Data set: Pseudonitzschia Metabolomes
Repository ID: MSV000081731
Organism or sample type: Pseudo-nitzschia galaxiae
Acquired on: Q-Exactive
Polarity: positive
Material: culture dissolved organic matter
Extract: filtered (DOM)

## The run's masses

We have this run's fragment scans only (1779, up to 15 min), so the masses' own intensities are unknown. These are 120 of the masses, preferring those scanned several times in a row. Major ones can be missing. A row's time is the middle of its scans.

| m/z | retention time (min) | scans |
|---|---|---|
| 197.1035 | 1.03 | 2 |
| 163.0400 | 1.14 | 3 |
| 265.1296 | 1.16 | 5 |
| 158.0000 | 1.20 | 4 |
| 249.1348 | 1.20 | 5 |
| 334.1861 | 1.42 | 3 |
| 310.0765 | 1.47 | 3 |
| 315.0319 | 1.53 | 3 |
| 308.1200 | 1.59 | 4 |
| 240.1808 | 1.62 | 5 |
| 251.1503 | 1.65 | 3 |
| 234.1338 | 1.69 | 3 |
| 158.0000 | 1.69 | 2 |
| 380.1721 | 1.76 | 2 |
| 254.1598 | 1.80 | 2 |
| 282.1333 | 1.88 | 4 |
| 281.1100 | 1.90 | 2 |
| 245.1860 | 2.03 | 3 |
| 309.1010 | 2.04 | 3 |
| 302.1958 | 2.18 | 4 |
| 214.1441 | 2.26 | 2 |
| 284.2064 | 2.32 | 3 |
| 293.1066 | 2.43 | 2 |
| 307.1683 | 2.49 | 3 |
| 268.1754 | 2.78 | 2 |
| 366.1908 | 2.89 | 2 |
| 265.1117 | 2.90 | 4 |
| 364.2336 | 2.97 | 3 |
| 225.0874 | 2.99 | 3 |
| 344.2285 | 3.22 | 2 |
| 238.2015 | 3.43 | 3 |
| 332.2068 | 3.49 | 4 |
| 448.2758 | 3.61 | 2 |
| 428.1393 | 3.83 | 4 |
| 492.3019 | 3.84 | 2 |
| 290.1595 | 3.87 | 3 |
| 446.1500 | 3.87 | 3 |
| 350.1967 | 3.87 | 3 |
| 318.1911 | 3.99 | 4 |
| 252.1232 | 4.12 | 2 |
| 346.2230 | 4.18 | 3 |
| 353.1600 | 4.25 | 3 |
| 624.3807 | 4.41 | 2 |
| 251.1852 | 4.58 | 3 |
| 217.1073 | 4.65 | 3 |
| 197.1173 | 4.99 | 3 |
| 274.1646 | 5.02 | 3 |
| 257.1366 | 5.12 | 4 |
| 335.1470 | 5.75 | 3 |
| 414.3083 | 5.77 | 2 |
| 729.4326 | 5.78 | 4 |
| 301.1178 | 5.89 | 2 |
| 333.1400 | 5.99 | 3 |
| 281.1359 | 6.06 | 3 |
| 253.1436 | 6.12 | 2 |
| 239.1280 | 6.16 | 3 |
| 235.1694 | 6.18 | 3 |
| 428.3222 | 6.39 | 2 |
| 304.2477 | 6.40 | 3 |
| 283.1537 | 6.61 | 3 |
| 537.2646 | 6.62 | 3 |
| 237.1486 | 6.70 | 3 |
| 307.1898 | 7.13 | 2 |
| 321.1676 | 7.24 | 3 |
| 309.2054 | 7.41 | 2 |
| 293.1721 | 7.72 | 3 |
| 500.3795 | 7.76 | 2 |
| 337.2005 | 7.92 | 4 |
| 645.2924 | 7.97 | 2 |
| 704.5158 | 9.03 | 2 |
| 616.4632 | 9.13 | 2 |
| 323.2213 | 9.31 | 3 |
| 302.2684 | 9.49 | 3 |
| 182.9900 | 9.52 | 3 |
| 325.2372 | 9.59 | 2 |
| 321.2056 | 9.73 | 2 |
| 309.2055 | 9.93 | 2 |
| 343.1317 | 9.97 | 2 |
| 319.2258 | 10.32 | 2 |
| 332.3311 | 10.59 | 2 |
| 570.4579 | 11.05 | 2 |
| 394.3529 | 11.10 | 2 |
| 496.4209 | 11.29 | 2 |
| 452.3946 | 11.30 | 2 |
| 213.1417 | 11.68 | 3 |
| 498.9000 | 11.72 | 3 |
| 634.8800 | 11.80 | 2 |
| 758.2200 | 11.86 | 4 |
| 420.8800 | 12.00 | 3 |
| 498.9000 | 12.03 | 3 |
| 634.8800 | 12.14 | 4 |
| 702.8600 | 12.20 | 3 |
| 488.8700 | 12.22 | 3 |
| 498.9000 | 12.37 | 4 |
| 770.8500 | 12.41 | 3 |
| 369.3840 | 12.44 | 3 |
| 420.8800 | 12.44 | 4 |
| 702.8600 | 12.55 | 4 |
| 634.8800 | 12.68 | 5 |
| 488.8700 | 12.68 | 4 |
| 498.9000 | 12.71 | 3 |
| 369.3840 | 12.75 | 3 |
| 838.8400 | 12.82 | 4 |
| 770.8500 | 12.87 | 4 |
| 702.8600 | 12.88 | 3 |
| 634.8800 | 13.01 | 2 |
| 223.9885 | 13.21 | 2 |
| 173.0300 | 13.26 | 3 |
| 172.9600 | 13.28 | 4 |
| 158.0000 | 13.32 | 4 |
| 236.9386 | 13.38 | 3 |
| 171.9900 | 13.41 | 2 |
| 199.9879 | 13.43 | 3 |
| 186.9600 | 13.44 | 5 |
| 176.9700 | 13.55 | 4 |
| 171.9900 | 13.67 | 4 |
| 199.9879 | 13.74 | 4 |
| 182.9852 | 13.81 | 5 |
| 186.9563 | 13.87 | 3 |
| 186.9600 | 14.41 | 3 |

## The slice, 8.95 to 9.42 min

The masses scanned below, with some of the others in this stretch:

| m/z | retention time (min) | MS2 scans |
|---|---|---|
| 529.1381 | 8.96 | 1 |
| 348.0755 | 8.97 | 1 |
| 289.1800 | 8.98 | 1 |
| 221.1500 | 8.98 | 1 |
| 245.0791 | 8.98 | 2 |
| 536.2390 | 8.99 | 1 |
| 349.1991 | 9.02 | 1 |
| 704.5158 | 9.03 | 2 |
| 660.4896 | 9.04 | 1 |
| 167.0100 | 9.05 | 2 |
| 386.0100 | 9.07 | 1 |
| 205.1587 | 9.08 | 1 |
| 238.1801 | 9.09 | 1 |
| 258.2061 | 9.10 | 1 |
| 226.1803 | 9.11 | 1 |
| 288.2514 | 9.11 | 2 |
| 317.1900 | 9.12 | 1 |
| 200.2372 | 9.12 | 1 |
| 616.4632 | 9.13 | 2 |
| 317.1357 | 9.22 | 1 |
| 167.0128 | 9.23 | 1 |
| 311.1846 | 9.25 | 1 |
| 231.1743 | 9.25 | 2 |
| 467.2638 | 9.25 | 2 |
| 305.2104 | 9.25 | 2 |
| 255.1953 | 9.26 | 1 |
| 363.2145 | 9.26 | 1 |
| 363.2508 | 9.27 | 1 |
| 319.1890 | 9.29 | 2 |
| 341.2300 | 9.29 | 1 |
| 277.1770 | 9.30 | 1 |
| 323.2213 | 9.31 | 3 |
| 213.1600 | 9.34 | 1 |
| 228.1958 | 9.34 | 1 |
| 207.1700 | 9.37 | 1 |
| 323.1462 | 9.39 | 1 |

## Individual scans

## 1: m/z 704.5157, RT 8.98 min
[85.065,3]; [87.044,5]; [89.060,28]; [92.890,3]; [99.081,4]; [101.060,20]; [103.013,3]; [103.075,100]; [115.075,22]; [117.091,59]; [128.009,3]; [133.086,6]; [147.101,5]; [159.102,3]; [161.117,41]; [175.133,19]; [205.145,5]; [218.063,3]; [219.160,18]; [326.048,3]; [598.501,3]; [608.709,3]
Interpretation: Likely formula C34H70O13 ([M+NH4]+, ion C34H74NO13+). Class: Organooxygen compounds.
Peak formulas, by exact mass: 219.160 C11H23O4+; 175.133 C9H19O3+; 161.117 C8H17O3+; 147.101 C7H15O3+; 133.086 C6H13O3+; 117.091 C6H13O2+; 115.075 C6H11O2+; 103.075 C5H11O2+; 101.060 C5H9O2+; 89.060 C4H9O2+; 87.044 C4H7O2+

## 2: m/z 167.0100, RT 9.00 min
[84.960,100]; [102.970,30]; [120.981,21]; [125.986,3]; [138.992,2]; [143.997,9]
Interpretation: Likely calcium adduct ion: CaC3H8N2O2Na+.

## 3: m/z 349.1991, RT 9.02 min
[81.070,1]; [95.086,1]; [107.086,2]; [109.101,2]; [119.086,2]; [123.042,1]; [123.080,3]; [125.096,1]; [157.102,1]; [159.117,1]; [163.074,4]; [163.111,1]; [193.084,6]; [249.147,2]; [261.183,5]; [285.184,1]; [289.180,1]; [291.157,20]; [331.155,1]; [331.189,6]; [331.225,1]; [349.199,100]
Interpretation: Ion formula probably C18H30NaO5+.
Peak formulas, by exact mass: 349.199 C18H30NaO5+ precursor; 331.189 C18H28NaO4+ (loss of H2O); 291.157 C15H24NaO4+ (loss of C3H6O); 289.180 C18H25O3+; 285.184 C17H26NaO2+ (loss of CH2O2 + H2O); 261.183 C15H26NaO2+ (loss of C3H4O3); 249.147 C13H22NaO3+; 193.084 C9H14NaO3+; 163.111 C11H15O+; 163.074 C8H12NaO2+; 159.117 C12H15+; 157.102 C12H13+; 125.096 C8H13O+; 123.080 C8H11O+; 123.042 C5H8NaO2+; 119.086 C9H11+; 109.101 C8H13+; 107.086 C8H11+; 95.086 C7H11+; 81.070 C6H9+

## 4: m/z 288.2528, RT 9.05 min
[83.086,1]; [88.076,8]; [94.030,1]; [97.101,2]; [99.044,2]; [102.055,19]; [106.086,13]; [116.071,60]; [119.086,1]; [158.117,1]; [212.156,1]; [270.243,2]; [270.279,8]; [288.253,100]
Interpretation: [M+H]+ of C16H33NO3; a weak lead is 2-(dodecylamino)-3-hydroxybutanoic acid, CCCCCCCCCCCCNC(C(=O)O)C(C)O or something close to it.
Peak formulas, by exact mass: 288.253 C16H34NO3+ precursor; 116.071 C5H10NO2+; 106.086 C4H12NO2+; 102.055 C4H8NO2+; 88.076 C4H10NO+

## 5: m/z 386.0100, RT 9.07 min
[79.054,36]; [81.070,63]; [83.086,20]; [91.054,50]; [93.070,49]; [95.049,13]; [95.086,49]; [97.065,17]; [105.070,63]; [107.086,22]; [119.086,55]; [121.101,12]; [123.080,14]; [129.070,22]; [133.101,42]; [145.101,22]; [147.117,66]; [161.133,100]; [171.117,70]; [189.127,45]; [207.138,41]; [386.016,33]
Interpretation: Fragments with one fitting formula: 171.117 C13H15+, 161.133 C12H17+, 147.117 C11H15+, 145.101 C11H13+, 133.101 C10H13+, 129.070 C10H9+, 121.101 C9H13+, 119.086 C9H11+, 107.086 C8H11+, 105.070 C8H9+, 95.086 C7H11+, 95.049 C6H7O+, 93.070 C7H9+, 91.054 C7H7+, 83.086 C6H11+, 81.070 C6H9+, 79.054 C6H7+. Commonly read as 91.054 (benzyl or tropylium), though other structures fit. No confident formula. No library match.

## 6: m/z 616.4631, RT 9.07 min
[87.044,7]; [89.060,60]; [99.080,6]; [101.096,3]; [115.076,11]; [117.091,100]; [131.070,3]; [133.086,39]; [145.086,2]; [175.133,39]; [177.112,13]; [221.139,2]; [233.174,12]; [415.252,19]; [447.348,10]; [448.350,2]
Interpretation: [M+NH4]+ of C30H62O11; probably PPG (10), CC(O)COC(C)COC(C)COC(C)COC(C)COC(C)COC(C)COC(C)COC(C)COC(C)CO or a near isomer. Class: Organooxygen compounds.
Peak formulas, by exact mass: 415.252 C18H39O10+; 233.174 C12H25O4+; 177.112 C8H17O4+; 175.133 C9H19O3+; 133.086 C6H13O3+; 117.091 C6H13O2+; 115.076 C6H11O2+; 99.080 C6H11O+; 89.060 C4H9O2+; 87.044 C4H7O2+
Chance of each structure for C30H62O11 [M+NH4]+: PPG (10), CC(O)COC(C)COC(C)COC(C)COC(C)COC(C)COC(C)COC(C)COC(C)COC(C)CO, p=0.47; CC(O)COC(C)COC(C)COC(C)COC(C)COCC(C)OCC(C)OCC(C)OCC(C)OCC(C)O, p=0.05; other, p=0.48

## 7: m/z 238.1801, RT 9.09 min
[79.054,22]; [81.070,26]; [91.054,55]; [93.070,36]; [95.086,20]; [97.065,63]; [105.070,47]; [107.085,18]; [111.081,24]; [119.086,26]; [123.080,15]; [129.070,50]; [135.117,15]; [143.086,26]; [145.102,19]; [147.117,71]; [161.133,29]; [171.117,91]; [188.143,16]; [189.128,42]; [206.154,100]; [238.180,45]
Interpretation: Ion formula probably C14H24NO2+.
Peak formulas, by exact mass: 238.180 C14H24NO2+ precursor; 206.154 C13H20NO+ (loss of CH4O); 189.128 C13H17O+; 188.143 C13H18N+; 171.117 C13H15+; 161.133 C12H17+ (loss of C2H7NO2); 147.117 C11H15+ (loss of C3H9NO2); 145.102 C11H13+; 143.086 C11H11+; 135.117 C10H15+; 129.070 C10H9+; 123.080 C8H11O+; 119.086 C9H11+; 111.081 C7H11O+; 107.085 C8H11+; 105.070 C8H9+; 97.065 C6H9O+; 95.086 C7H11+; 93.070 C7H9+; 91.054 C7H7+; 81.070 C6H9+; 79.054 C6H7+

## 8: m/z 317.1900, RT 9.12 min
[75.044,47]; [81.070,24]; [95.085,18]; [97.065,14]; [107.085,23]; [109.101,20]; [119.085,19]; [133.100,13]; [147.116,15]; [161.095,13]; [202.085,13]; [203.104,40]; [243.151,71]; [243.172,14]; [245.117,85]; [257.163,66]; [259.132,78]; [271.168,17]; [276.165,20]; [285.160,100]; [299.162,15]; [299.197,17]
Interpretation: Fragments with one fitting formula: 147.116 C11H15+, 133.100 C10H13+, 119.085 C9H11+, 109.101 C8H13+, 107.085 C8H11+, 97.065 C6H9O+, 95.085 C7H11+, 81.070 C6H9+, 75.044 C3H7O2+. No confident formula. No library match.

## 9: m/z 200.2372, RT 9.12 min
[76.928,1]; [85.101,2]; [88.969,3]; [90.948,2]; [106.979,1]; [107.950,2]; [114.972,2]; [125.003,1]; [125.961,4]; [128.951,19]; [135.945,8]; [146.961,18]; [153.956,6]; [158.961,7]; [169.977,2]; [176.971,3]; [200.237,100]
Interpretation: Ion formula probably C13H30N+. This spectrum alone may not be enough to confirm it.

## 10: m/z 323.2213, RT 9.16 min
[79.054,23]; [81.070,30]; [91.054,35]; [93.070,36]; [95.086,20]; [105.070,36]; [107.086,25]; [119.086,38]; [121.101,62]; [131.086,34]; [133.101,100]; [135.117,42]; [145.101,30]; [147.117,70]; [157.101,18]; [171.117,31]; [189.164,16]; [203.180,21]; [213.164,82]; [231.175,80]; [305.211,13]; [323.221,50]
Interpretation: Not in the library, but it fragments like Dihydrotestosterone (CC12CCC3C(CCC4CC(=O)CCC43C)C1CCC2O) offset by +31.9898 = +O2. Likely C19H30O4, observed as [M+H]+. The formula is firmer than the structure.
Peak formulas, by exact mass: 323.221 C19H31O4+ precursor; 305.211 C19H29O3+ (loss of H2O); 213.164 C16H21+; 203.180 C15H23+; 189.164 C14H21+; 171.117 C13H15+; 157.101 C12H13+; 147.117 C11H15+; 145.101 C11H13+; 135.117 C10H15+; 133.101 C10H13+; 131.086 C10H11+; 121.101 C9H13+; 119.086 C9H11+; 107.086 C8H11+; 105.070 C8H9+; 95.086 C7H11+; 93.070 C7H9+; 91.054 C7H7+; 81.070 C6H9+; 79.054 C6H7+

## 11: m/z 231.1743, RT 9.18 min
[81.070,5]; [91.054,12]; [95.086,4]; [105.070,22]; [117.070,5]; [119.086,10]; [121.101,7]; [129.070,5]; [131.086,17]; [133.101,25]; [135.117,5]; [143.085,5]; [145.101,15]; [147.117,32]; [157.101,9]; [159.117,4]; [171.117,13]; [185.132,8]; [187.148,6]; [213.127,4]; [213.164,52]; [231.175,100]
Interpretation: Ion formula C16H23O+; adduct and structure open.
Peak formulas, by exact mass: 231.175 C16H23O+ precursor; 213.164 C16H21+ (loss of H2O); 187.148 C14H19+ (loss of C2H4O); 185.132 C14H17+ (loss of C2H6O); 171.117 C13H15+ (loss of C3H8O); 159.117 C12H15+ (loss of C4H8O); 157.101 C12H13+ (loss of C4H10O); 147.117 C11H15+ (loss of C5H8O); 145.101 C11H13+ (loss of C5H10O); 143.085 C11H11+ (loss of C5H12O); 135.117 C10H15+ (loss of C6H8O); 133.101 C10H13+ (loss of C6H10O); 131.086 C10H11+; 129.070 C10H9+; 121.101 C9H13+; 119.086 C9H11+; 117.070 C9H9+; 105.070 C8H9+; 95.086 C7H11+; 91.054 C7H7+; 81.070 C6H9+

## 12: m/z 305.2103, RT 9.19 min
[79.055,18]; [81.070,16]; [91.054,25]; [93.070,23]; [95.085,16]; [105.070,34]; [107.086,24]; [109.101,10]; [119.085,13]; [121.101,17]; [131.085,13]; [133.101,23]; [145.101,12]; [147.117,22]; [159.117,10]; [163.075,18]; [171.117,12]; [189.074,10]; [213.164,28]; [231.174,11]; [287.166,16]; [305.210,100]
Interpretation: Appears at about the same time as scan 10, and the two masses fit one molecule, C19H30O4, as [M+H]+ there and [M+H-H2O]+ here. A weak lead: MG 16:4, C19H30O4, [M+H-H2O]+.
Peak formulas, by exact mass: 305.210 C19H29O3+ precursor; 231.174 C16H23O+ (loss of C3H6O2); 213.164 C16H21+ (loss of C3H8O3); 171.117 C13H15+; 163.075 C10H11O2+; 159.117 C12H15+; 147.117 C11H15+; 145.101 C11H13+; 133.101 C10H13+; 131.085 C10H11+; 121.101 C9H13+; 119.085 C9H11+; 109.101 C8H13+; 107.086 C8H11+; 105.070 C8H9+; 95.085 C7H11+; 93.070 C7H9+; 91.054 C7H7+; 81.070 C6H9+; 79.055 C6H7+

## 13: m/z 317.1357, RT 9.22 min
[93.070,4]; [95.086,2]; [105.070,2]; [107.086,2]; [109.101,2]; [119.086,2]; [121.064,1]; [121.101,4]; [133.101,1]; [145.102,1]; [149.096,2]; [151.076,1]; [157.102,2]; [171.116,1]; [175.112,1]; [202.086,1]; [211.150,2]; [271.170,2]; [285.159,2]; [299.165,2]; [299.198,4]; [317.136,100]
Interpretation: Ion formula probably C16H22NaO5+.
Peak formulas, by exact mass: 317.136 C16H22NaO5+ precursor; 175.112 C12H15O+; 171.116 C13H15+; 157.102 C12H13+; 151.076 C9H11O2+; 149.096 C10H13O+; 145.102 C11H13+; 133.101 C10H13+; 121.101 C9H13+; 121.064 C8H9O+; 119.086 C9H11+; 109.101 C8H13+; 107.086 C8H11+; 105.070 C8H9+; 95.086 C7H11+; 93.070 C7H9+

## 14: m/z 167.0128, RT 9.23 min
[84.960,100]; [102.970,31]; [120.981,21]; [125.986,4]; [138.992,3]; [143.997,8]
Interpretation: Reads as inorganic or metal-containing ion.

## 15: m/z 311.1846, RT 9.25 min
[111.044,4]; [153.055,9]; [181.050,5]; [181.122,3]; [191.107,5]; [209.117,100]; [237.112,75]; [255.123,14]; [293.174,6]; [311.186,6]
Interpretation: Likely formula C17H26O5 ([M+H]+, ion C17H27O5+).
Peak formulas, by exact mass: 311.186 C17H27O5+ precursor; 293.174 C17H25O4+ (loss of H2O); 255.123 C13H19O5+ (loss of C4H8); 237.112 C13H17O4+ (loss of C4H10O); 209.117 C12H17O3+; 191.107 C12H15O2+; 181.050 C9H9O4+; 153.055 C8H9O3+; 111.044 C6H7O2+

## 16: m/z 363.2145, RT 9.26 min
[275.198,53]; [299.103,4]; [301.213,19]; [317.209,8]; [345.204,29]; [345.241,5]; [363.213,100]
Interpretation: Likely formula C19H32O5 ([M+Na]+, ion C19H32NaO5+).
Peak formulas, by exact mass: 363.213 C19H32NaO5+ precursor; 345.204 C19H30NaO4+ (loss of H2O); 317.209 C18H30NaO3+ (loss of CH2O2); 301.213 C18H30NaO2+ (loss of CH2O3); 275.198 C16H28NaO2+ (loss of C3H4O3)

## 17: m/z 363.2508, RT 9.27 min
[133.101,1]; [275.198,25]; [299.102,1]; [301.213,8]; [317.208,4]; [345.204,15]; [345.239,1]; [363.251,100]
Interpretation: Likely formula C20H36O4 ([M+Na]+, ion C20H36NaO4+).
Peak formulas, by exact mass: 363.251 C20H36NaO4+ precursor; 345.239 C20H34NaO3+ (loss of H2O); 317.208 C18H30NaO3+ (loss of C2H6O); 301.213 C18H30NaO2+ (loss of C2H6O2); 275.198 C16H28NaO2+ (loss of C4H8O2)

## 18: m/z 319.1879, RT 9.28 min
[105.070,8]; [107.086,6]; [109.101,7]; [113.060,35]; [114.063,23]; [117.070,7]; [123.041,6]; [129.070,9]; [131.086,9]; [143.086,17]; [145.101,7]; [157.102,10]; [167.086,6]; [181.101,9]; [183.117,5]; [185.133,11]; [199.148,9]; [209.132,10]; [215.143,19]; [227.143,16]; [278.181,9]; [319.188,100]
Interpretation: Fragments with one fitting formula: 117.070 C9H9+, 109.101 C8H13+, 107.086 C8H11+, 105.070 C8H9+. No confident formula. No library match.

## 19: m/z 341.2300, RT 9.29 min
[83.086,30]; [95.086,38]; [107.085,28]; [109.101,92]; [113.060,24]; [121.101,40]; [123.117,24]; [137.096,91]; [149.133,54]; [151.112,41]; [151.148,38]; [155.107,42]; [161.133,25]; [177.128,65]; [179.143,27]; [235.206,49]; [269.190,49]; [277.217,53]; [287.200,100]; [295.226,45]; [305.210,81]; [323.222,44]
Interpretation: Likely formula C19H32O5 ([M+H]+, ion C19H33O5+).
Peak formulas, by exact mass: 323.222 C19H31O4+ (loss of H2O); 305.210 C19H29O3+ (loss of 2 H2O); 295.226 C18H31O3+ (loss of CH2O2); 287.200 C19H27O2+ (loss of 3 H2O); 277.217 C18H29O2+ (loss of CH2O2 + H2O); 269.190 C19H25O+; 235.206 C16H27O+; 179.143 C12H19O+; 177.128 C12H17O+; 161.133 C12H17+; 155.107 C9H15O2+; 151.148 C11H19+; 151.112 C10H15O+; 149.133 C11H17+; 137.096 C9H13O+; 123.117 C9H15+; 121.101 C9H13+; 113.060 C6H9O2+; 109.101 C8H13+; 107.085 C8H11+; 95.086 C7H11+; 83.086 C6H11+

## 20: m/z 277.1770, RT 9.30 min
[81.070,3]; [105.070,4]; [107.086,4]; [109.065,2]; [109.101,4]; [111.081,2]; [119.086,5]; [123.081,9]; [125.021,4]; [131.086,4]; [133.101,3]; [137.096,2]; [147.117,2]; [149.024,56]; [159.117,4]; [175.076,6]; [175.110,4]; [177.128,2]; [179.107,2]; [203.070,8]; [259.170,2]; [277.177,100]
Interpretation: Ion formula probably C15H26NaO3+.

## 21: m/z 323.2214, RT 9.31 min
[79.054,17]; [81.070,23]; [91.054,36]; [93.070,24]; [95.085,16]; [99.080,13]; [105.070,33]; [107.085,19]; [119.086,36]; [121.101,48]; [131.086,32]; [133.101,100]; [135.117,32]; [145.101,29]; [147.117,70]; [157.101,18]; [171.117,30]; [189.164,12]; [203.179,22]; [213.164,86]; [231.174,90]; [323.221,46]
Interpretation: Comes out with scan 12, and together they fit one molecule, C19H30O4, as [M+H-H2O]+ there and [M+H]+ here. That would make the ion C19H31O4+.
Peak formulas, by exact mass: 323.221 C19H31O4+ precursor; 213.164 C16H21+; 203.179 C15H23+; 189.164 C14H21+; 171.117 C13H15+; 157.101 C12H13+; 147.117 C11H15+; 145.101 C11H13+; 135.117 C10H15+; 133.101 C10H13+; 131.086 C10H11+; 121.101 C9H13+; 119.086 C9H11+; 107.085 C8H11+; 105.070 C8H9+; 99.080 C6H11O+; 95.085 C7H11+; 93.070 C7H9+; 91.054 C7H7+; 81.070 C6H9+; 79.054 C6H7+

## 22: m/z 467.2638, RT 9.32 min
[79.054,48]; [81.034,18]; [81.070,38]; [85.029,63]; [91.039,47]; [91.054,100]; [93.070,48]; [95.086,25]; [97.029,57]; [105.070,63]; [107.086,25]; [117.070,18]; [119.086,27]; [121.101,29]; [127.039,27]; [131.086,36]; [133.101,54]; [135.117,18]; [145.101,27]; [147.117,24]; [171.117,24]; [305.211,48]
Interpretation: Likely the lipid MGMG 16:4 (C25H40O9, [M+H-H2O]+).
Peak formulas, by exact mass: 305.211 C19H29O3+; 171.117 C13H15+; 147.117 C11H15+; 145.101 C11H13+; 135.117 C10H15+; 133.101 C10H13+; 131.086 C10H11+; 127.039 C6H7O3+; 121.101 C9H13+; 119.086 C9H11+; 117.070 C9H9+; 107.086 C8H11+; 105.070 C8H9+; 97.029 C5H5O2+; 95.086 C7H11+; 93.070 C7H9+; 91.054 C7H7+; 91.039 C3H7O3+; 85.029 C4H5O2+; 81.070 C6H9+; 81.034 C5H5O+; 79.054 C6H7+

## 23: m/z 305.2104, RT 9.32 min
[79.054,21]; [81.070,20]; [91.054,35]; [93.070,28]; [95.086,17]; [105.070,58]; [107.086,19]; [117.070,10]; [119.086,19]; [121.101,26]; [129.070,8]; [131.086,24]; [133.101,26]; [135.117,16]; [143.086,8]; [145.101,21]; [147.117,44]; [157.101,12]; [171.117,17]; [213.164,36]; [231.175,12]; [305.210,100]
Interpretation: Comes out with scan 10, and the two masses fit one molecule, C19H30O4, as [M+H]+ there and [M+H-H2O]+ here. So this ion is probably C19H29O3+.
Peak formulas, by exact mass: 305.210 C19H29O3+ precursor; 231.175 C16H23O+ (loss of C3H6O2); 213.164 C16H21+ (loss of C3H8O3); 171.117 C13H15+; 157.101 C12H13+; 147.117 C11H15+; 145.101 C11H13+; 143.086 C11H11+; 135.117 C10H15+; 133.101 C10H13+; 131.086 C10H11+; 129.070 C10H9+; 121.101 C9H13+; 119.086 C9H11+; 117.070 C9H9+; 107.086 C8H11+; 105.070 C8H9+; 95.086 C7H11+; 93.070 C7H9+; 91.054 C7H7+; 81.070 C6H9+; 79.054 C6H7+

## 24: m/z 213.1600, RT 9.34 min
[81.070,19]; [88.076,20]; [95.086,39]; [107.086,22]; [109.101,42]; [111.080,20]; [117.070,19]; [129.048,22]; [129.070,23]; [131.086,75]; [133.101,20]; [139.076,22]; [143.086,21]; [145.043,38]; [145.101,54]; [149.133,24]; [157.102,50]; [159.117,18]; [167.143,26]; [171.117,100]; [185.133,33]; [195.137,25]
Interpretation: Fragments with one fitting formula: 149.133 C11H17+, 133.101 C10H13+, 109.101 C8H13+, 107.086 C8H11+, 95.086 C7H11+, 88.076 C4H10NO+, 81.070 C6H9+. No confident formula. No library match.

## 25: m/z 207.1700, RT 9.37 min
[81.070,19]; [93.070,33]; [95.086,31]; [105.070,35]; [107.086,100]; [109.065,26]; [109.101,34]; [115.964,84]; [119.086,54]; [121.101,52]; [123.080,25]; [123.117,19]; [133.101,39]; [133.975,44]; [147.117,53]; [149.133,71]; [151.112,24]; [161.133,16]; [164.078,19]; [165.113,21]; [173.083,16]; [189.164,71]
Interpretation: No confident formula. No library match.

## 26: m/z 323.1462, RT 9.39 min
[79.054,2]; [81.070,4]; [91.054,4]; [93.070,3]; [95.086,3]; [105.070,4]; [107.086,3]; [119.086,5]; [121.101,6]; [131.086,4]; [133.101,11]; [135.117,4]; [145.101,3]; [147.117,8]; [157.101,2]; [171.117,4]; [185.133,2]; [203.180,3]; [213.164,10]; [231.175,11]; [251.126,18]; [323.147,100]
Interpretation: Ion formula probably C15H24NaO6+. A better scan would help confirm this.
Peak formulas, by exact mass: 323.147 C15H24NaO6+ precursor; 251.126 C12H20NaO4+ (loss of C3H4O2); 185.133 C14H17+; 171.117 C13H15+; 157.101 C12H13+; 147.117 C11H15+; 145.101 C11H13+; 135.117 C10H15+; 133.101 C10H13+; 131.086 C10H11+; 121.101 C9H13+; 119.086 C9H11+; 107.086 C8H11+; 105.070 C8H9+; 95.086 C7H11+; 93.070 C7H9+; 91.054 C7H7+; 81.070 C6H9+; 79.054 C6H7+

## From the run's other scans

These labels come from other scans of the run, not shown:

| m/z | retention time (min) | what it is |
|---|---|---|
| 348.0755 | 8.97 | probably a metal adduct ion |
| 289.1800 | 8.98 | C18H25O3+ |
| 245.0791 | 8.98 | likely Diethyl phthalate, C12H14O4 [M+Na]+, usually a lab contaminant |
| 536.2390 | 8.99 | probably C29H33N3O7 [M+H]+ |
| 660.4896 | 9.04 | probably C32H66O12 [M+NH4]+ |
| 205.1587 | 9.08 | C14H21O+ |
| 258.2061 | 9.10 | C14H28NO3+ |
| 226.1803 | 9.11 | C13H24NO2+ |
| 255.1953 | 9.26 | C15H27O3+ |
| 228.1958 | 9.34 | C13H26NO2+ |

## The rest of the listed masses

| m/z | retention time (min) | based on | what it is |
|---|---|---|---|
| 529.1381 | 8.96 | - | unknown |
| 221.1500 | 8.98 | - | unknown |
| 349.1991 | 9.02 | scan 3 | tentatively C18H30NaO5+ |
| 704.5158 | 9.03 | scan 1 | probably C34H70O13 [M+NH4]+ |
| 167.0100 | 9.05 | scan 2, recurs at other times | probably a calcium adduct ion (perhaps background, or a peak's tail) |
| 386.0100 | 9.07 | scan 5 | unknown |
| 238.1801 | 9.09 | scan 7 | tentatively C14H24NO2+ |
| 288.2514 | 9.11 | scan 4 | tentatively 2-(dodecylamino)-3-hydroxybutanoic acid or an isomer, C16H33NO3 [M+H]+ |
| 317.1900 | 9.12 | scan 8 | unknown |
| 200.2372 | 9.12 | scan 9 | tentatively C13H30N+ |
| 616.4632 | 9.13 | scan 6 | likely PPG (10) or an isomer, C30H62O11 [M+NH4]+, usually a lab contaminant |
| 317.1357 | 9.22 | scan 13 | tentatively C16H22NaO5+ |
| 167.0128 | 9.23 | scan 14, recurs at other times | probably an inorganic or metal-containing ion (perhaps background, or a peak's tail) |
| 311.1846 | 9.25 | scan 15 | probably C17H26O5 [M+H]+ |
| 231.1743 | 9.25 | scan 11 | C16H23O+ |
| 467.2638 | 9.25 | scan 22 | likely MGMG 16:4, C25H40O9 [M+H-H2O]+ |
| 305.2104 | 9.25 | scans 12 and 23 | tentatively MG 16:4, C19H30O4 [M+H-H2O]+ |
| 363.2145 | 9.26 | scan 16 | probably C19H32O5 [M+Na]+ |
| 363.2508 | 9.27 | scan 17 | probably C20H36O4 [M+Na]+ |
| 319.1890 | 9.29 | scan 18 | unknown |
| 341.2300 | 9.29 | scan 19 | probably C19H32O5 [M+H]+ |
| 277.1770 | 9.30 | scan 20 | tentatively C15H26NaO3+ |
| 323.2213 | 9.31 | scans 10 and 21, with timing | probably [M+H]+ of the molecule that gives 305.2104 (tentatively MG 16:4) |
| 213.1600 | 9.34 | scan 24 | unknown |
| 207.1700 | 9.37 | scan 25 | unknown |
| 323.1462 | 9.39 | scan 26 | tentatively C15H24NaO6+ |

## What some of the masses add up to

- At 9.25 min, 2 masses probably come from one molecule, tentatively MG 16:4 (C19H30O4): 305.2104 [M+H-H2O]+ and 323.2213 [M+H]+.